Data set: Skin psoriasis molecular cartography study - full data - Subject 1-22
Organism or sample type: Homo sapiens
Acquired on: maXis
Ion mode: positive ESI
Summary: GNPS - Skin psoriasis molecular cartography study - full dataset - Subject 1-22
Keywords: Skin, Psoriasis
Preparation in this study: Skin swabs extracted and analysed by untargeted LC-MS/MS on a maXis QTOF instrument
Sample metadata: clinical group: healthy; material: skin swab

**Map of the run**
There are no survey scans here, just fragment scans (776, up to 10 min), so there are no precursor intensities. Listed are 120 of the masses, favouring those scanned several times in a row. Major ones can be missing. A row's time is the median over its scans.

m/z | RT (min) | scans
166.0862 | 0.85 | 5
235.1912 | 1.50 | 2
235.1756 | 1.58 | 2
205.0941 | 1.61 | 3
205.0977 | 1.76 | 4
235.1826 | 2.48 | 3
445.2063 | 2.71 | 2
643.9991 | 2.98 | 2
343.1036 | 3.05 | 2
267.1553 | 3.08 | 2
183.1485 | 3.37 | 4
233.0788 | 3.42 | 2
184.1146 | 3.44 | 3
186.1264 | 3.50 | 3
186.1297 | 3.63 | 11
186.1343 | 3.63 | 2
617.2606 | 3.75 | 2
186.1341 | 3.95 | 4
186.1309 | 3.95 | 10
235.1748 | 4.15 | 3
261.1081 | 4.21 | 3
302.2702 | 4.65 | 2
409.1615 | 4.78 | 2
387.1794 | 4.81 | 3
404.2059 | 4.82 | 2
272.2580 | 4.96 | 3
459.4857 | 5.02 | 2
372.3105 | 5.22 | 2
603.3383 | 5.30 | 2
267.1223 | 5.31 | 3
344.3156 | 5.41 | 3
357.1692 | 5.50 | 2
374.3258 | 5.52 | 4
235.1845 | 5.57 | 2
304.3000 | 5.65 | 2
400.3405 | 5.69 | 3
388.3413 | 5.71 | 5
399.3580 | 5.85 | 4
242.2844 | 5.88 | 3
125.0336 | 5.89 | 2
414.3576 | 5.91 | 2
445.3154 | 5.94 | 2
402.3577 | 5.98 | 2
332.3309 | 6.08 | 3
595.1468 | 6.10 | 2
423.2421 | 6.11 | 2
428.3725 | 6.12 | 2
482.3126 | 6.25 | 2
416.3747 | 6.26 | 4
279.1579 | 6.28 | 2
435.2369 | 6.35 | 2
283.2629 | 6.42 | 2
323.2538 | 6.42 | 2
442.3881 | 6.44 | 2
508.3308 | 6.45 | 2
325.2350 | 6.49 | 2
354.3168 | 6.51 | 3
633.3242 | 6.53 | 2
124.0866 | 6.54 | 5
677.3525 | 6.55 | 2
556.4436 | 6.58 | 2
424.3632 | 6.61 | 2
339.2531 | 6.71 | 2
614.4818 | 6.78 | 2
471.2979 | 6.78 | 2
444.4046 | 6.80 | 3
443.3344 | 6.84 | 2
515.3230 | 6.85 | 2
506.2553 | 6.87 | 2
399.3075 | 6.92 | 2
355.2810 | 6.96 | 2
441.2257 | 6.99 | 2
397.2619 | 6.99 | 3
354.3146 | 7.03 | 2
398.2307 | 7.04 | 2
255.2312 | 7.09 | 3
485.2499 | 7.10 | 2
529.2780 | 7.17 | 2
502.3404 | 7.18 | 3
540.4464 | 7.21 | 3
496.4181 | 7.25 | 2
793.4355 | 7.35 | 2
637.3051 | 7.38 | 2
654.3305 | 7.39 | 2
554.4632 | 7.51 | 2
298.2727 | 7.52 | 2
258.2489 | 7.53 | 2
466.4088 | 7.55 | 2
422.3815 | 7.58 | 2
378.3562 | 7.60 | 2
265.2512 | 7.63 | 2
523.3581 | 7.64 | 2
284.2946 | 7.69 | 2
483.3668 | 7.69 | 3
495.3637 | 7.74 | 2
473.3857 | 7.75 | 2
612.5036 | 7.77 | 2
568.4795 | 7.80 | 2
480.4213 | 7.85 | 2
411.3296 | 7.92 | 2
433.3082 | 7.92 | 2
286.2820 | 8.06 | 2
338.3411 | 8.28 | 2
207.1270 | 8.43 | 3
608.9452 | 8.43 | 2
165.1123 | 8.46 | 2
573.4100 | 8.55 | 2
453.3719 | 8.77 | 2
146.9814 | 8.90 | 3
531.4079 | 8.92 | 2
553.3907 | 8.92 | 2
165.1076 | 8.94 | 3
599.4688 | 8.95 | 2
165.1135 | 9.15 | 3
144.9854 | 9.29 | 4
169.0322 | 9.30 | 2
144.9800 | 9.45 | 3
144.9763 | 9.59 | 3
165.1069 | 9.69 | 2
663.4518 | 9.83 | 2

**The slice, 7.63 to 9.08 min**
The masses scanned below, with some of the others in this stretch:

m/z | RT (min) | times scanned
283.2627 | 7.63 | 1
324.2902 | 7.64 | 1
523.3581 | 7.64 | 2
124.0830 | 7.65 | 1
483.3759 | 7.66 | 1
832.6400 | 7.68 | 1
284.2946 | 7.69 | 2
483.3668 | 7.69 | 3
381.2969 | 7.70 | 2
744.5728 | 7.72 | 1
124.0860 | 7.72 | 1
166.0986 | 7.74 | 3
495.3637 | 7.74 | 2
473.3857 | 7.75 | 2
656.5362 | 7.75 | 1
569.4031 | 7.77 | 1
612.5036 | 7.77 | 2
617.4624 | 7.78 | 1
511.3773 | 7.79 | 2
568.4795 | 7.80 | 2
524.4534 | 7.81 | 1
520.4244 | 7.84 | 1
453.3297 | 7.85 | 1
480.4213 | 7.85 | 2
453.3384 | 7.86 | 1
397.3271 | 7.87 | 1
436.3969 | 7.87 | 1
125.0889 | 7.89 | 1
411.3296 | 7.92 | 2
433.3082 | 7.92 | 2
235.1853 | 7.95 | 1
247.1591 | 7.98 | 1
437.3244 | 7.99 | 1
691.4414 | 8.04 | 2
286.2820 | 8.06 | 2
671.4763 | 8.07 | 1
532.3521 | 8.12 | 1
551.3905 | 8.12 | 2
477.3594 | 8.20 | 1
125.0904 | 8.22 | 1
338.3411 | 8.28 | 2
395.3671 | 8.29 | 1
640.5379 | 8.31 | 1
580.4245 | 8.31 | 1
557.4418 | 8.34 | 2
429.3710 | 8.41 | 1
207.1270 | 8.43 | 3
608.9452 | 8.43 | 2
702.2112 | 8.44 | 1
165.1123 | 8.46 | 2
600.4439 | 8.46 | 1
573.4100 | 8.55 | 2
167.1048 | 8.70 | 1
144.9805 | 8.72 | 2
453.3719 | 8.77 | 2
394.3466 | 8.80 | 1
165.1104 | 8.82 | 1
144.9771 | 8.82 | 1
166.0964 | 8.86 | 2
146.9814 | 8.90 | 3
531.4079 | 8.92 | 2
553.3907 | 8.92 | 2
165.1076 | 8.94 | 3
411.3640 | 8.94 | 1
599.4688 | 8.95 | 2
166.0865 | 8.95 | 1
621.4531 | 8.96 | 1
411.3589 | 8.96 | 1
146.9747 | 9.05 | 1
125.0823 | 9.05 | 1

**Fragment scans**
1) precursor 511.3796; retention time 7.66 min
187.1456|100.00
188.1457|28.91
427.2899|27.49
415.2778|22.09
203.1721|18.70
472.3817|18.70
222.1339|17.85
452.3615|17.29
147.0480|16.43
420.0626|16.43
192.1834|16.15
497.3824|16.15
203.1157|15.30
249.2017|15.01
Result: Ion formula probably C33H51O4+. A better scan would help confirm this. Much of the strong signal is not assigned to this ion.

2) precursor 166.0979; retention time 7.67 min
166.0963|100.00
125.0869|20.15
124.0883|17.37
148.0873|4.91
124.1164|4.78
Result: Ion formula probably C8H12N3O+. A better scan would help confirm this.

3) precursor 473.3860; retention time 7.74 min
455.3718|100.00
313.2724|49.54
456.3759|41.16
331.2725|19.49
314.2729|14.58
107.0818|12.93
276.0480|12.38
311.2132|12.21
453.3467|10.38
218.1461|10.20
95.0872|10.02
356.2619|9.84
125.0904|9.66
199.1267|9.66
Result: Ion formula probably C27H53O6+.
Peaks:
- 455.3718 C27H51O5+ loss of H2O
- 313.2724 C19H37O3+

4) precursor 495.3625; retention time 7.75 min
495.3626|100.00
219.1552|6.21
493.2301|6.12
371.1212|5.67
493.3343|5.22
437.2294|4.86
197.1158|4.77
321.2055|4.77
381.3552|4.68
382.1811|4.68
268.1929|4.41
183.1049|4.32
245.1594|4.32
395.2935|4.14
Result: Ion formula probably C27H52NaO6+. This ion alone may not settle the call.

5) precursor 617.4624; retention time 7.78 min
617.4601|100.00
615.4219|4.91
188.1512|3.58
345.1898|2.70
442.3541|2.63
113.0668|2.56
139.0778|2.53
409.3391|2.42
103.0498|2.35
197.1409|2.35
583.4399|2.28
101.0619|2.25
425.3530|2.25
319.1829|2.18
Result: Ion formula probably C32H66NaO9+. This ion alone may not settle the call.

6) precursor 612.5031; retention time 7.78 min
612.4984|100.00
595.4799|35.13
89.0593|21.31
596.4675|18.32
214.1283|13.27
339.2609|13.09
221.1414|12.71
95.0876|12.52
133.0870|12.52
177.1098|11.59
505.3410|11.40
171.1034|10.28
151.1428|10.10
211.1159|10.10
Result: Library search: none. No formula scored well. Precursor loses NH3 to 595.4799. By mass alone: 89.0593 C4H9O2+. Commonly read as 89.0593 (polyethylene glycol unit), though other structures fit.

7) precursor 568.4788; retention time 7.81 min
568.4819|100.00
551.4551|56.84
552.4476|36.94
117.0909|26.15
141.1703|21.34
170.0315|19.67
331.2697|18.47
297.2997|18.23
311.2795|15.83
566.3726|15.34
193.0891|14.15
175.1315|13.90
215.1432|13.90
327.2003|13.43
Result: The ion is C30H66NO8+. A better scan would help confirm this.

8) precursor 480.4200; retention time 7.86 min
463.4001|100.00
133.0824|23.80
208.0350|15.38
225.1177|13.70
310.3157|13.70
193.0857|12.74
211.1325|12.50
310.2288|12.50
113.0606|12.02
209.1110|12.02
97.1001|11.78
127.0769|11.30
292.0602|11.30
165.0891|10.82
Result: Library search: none. No formula scored well. By mass alone: 113.0606 C6H9O2+, 97.1001 C7H13+.

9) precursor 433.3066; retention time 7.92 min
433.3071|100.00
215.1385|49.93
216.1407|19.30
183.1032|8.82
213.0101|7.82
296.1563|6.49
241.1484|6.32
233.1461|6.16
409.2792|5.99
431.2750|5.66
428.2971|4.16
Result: Ion formula probably C25H41N2O4+. Estimated probability 0.51.
Peaks:
- 433.3071 precursor
- 215.1385 C10H19N2O3+
- 183.1032 C13H13N+•

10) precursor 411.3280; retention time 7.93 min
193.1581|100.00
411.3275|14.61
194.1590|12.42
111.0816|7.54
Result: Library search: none. Ranked ion formulas (unconfirmed): C25H47O2S+ 0.65; C28H43O2+ 0.20. Under C25H47O2S+: fragment formulas: 193.1581 C13H21O+, 111.0816 C7H11O+.

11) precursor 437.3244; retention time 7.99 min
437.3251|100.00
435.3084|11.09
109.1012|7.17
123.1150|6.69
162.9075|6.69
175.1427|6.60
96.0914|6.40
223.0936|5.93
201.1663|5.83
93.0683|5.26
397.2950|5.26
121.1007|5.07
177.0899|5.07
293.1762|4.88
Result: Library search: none. No formula scored well. By mass alone: 121.1007 C9H13+, 109.1012 C8H13+.

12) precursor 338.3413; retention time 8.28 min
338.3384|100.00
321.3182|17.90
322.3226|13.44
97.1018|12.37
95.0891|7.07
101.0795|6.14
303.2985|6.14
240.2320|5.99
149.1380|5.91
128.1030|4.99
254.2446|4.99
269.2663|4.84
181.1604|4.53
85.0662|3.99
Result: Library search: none. No formula scored well. By mass alone: 97.1018 C7H13+.

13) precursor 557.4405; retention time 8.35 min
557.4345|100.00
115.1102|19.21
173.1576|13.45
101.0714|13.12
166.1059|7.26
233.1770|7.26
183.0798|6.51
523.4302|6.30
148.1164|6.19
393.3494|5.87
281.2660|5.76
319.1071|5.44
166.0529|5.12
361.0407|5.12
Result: Ion formula probably C30H62NaO7+. This ion alone may not settle the call.

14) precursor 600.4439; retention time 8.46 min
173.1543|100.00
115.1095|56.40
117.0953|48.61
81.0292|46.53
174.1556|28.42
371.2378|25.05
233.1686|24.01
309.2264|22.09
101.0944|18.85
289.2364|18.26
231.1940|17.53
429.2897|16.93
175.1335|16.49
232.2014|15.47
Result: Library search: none. No formula scored well. By mass alone: 173.1543 C10H21O2+.

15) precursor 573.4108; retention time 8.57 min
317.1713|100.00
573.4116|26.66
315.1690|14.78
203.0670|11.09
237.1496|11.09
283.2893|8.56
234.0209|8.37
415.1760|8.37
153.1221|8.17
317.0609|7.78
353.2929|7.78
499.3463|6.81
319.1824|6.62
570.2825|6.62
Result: Likely formula C33H58O6 ([M+Na]+, ion C33H58NaO6+). A better scan would help confirm this. Estimated probability 0.82.
Peaks:
- 573.4116 precursor
- 317.1713 C17H26NaO4+
- 237.1496 C14H21O3+
- 203.0670 C10H12NaO3+

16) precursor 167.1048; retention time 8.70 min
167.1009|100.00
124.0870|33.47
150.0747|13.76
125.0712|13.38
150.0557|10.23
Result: Ion formula probably C6H11N6+.

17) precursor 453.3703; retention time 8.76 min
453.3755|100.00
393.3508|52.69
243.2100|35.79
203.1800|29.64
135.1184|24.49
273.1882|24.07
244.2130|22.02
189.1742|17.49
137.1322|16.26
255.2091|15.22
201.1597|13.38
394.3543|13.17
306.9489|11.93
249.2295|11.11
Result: The ion is C31H49O2+. A better scan would help confirm this.

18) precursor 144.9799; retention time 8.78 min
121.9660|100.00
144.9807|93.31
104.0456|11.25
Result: Likely inorganic or metal-containing ion. Estimated probability 0.80.

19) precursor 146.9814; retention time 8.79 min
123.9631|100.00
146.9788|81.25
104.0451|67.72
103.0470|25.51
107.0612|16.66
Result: Likely inorganic or metal-containing ion. A better scan would help confirm this. Estimated probability 0.55.

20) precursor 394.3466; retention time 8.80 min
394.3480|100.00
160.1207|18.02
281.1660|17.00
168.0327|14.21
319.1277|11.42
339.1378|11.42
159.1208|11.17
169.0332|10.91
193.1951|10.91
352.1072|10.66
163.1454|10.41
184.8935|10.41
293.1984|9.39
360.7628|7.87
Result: Ion formula probably C28H44N+. A better scan would help confirm this.

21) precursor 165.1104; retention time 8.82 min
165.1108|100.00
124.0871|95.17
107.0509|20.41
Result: Ion formula probably C6H14N4Na+. A better scan would help confirm this. Estimated probability 0.70.
Peaks:
- 165.1108 precursor
- 124.0871 C6H10N3+

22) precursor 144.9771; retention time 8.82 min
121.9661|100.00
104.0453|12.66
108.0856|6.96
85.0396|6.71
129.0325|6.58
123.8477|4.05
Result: Likely inorganic or metal-containing ion. Estimated probability 0.80.

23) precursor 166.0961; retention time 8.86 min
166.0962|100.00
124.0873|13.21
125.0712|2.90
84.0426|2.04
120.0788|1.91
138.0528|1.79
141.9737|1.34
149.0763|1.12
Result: Ion formula probably C8H12N3O+. A better scan would help confirm this. Estimated probability 0.72.
Peaks:
- 166.0962 precursor
- 125.0712 C6H9N2O+ loss of C2H3N
- 124.0873 C6H10N3+ loss of C2H2O

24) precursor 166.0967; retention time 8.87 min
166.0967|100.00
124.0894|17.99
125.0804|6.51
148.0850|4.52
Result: Ion formula probably C8H12N3O+. A better scan would help confirm this.

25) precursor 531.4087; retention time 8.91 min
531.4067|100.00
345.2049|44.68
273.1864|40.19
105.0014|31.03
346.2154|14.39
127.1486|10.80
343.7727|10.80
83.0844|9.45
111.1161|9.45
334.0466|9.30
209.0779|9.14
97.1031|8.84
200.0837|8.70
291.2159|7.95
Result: The ion is C30H59O5S+.

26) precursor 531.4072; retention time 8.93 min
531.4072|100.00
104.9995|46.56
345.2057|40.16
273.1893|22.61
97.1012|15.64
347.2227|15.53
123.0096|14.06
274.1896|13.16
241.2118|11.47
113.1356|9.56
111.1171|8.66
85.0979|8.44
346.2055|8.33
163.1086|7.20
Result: [M+H]+ of C30H58O5S; probably CCCCCCCCCCCCOC(=O)CCSCCC(=O)OCCCCCCC(O)CCCCC or a near isomer.

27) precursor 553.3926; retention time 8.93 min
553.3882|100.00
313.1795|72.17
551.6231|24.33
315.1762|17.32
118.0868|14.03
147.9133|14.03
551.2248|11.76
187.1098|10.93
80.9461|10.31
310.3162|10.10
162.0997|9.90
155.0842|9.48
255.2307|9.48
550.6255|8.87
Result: Appears at about the same time as scan 26, and the two masses fit one molecule, C30H58O5S, as [M+H]+ there and [M+Na]+ here. The ion is then C30H58NaO5S+.

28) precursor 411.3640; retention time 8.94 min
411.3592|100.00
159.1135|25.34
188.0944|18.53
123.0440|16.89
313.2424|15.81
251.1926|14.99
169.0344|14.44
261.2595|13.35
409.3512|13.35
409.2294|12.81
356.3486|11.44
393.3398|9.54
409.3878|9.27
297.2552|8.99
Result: Ion formula probably C29H47O+. A better scan would help confirm this.

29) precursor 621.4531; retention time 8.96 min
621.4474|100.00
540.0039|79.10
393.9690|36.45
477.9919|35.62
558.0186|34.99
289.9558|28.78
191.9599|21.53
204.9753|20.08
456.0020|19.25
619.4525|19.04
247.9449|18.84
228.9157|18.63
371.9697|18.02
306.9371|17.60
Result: Ion formula probably C38H62NaO5+. This ion alone may not settle the call. Much of the strong signal is not assigned to this ion.

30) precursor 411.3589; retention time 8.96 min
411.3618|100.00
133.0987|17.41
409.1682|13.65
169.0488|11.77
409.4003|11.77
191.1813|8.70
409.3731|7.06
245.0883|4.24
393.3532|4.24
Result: Ion formula probably C29H47O+. A better scan would help confirm this.

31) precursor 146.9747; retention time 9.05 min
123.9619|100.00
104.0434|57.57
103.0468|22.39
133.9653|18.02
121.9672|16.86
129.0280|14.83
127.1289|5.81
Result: Likely inorganic or metal-containing ion. Estimated probability 0.80.

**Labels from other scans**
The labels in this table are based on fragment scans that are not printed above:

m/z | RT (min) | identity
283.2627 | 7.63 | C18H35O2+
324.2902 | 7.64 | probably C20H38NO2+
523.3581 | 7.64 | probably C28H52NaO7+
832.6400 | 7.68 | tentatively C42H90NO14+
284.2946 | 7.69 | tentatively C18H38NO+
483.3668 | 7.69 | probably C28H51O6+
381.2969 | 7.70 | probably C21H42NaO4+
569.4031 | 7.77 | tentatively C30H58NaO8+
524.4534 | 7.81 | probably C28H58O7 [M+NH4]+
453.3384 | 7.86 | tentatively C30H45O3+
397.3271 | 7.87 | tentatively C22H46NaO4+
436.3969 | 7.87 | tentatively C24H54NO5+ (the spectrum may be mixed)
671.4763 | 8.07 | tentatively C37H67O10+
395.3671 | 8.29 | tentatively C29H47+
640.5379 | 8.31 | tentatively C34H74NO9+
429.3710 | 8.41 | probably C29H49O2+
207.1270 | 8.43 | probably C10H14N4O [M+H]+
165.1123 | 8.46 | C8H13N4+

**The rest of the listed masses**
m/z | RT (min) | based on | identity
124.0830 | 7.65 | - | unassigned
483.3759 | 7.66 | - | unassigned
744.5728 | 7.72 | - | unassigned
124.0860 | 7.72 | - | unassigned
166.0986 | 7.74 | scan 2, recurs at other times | tentatively C8H12N3O+ (perhaps background, or a peak's tail)
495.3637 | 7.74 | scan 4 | tentatively C27H52NaO6+
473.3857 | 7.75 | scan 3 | tentatively C27H53O6+
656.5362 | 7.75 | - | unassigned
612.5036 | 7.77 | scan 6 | unassigned
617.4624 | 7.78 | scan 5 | tentatively C32H66NaO9+
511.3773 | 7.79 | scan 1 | tentatively C33H51O4+ (the spectrum may be mixed)
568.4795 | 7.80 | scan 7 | probably C30H66NO8+
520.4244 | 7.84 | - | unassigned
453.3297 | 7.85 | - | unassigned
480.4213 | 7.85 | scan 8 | unassigned
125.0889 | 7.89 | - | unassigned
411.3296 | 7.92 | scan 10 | unassigned
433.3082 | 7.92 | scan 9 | tentatively C25H41N2O4+
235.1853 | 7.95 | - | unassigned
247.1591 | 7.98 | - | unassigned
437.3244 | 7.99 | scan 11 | unassigned
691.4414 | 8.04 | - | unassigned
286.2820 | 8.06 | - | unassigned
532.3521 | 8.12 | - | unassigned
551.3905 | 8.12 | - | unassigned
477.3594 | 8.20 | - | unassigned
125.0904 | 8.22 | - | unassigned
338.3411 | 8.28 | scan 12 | unassigned
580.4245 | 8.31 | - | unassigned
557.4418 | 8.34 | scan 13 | tentatively C30H62NaO7+
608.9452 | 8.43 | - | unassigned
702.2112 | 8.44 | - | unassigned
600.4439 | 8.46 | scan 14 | unassigned
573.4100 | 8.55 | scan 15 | probably C33H58O6 [M+Na]+
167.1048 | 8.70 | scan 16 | tentatively C6H11N6+
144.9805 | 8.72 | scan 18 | probably an inorganic or metal-containing ion
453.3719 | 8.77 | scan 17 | probably C31H49O2+
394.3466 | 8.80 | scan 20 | tentatively C28H44N+
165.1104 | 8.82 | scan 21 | tentatively C6H14N4Na+
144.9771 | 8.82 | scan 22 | probably an inorganic or metal-containing ion
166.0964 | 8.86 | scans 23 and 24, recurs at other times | tentatively C8H12N3O+ (perhaps background, or a peak's tail)
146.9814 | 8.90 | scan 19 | probably an inorganic or metal-containing ion
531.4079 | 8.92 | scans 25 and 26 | likely CCCCCCCCCCCCOC(=O)CCSCCC(=O)OCCCCCCC(O)CCCCC or an isomer, C30H58O5S [M+H]+, usually a lab contaminant
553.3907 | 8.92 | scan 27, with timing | probably [M+Na]+ of the molecule that gives 531.4079 (likely CCCCCCCCCCCCOC(=O)CCSCCC(=O)OCCCCCCC(O)CCCCC or an isomer), usually a lab contaminant
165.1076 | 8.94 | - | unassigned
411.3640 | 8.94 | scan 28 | tentatively C29H47O+
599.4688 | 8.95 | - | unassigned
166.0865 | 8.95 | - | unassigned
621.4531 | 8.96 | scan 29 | tentatively C38H62NaO5+ (the spectrum may be mixed)
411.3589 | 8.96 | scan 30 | tentatively C29H47O+
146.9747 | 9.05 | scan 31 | probably an inorganic or metal-containing ion
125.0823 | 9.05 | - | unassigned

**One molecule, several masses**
- At 8.92 min, 2 masses probably come from one molecule, likely CCCCCCCCCCCCOC(=O)CCSCCC(=O)OCCCCCCC(O)CCCCC or an isomer (C30H58O5S), usually a lab contaminant: 531.4079 [M+H]+ and 553.3907 [M+Na]+.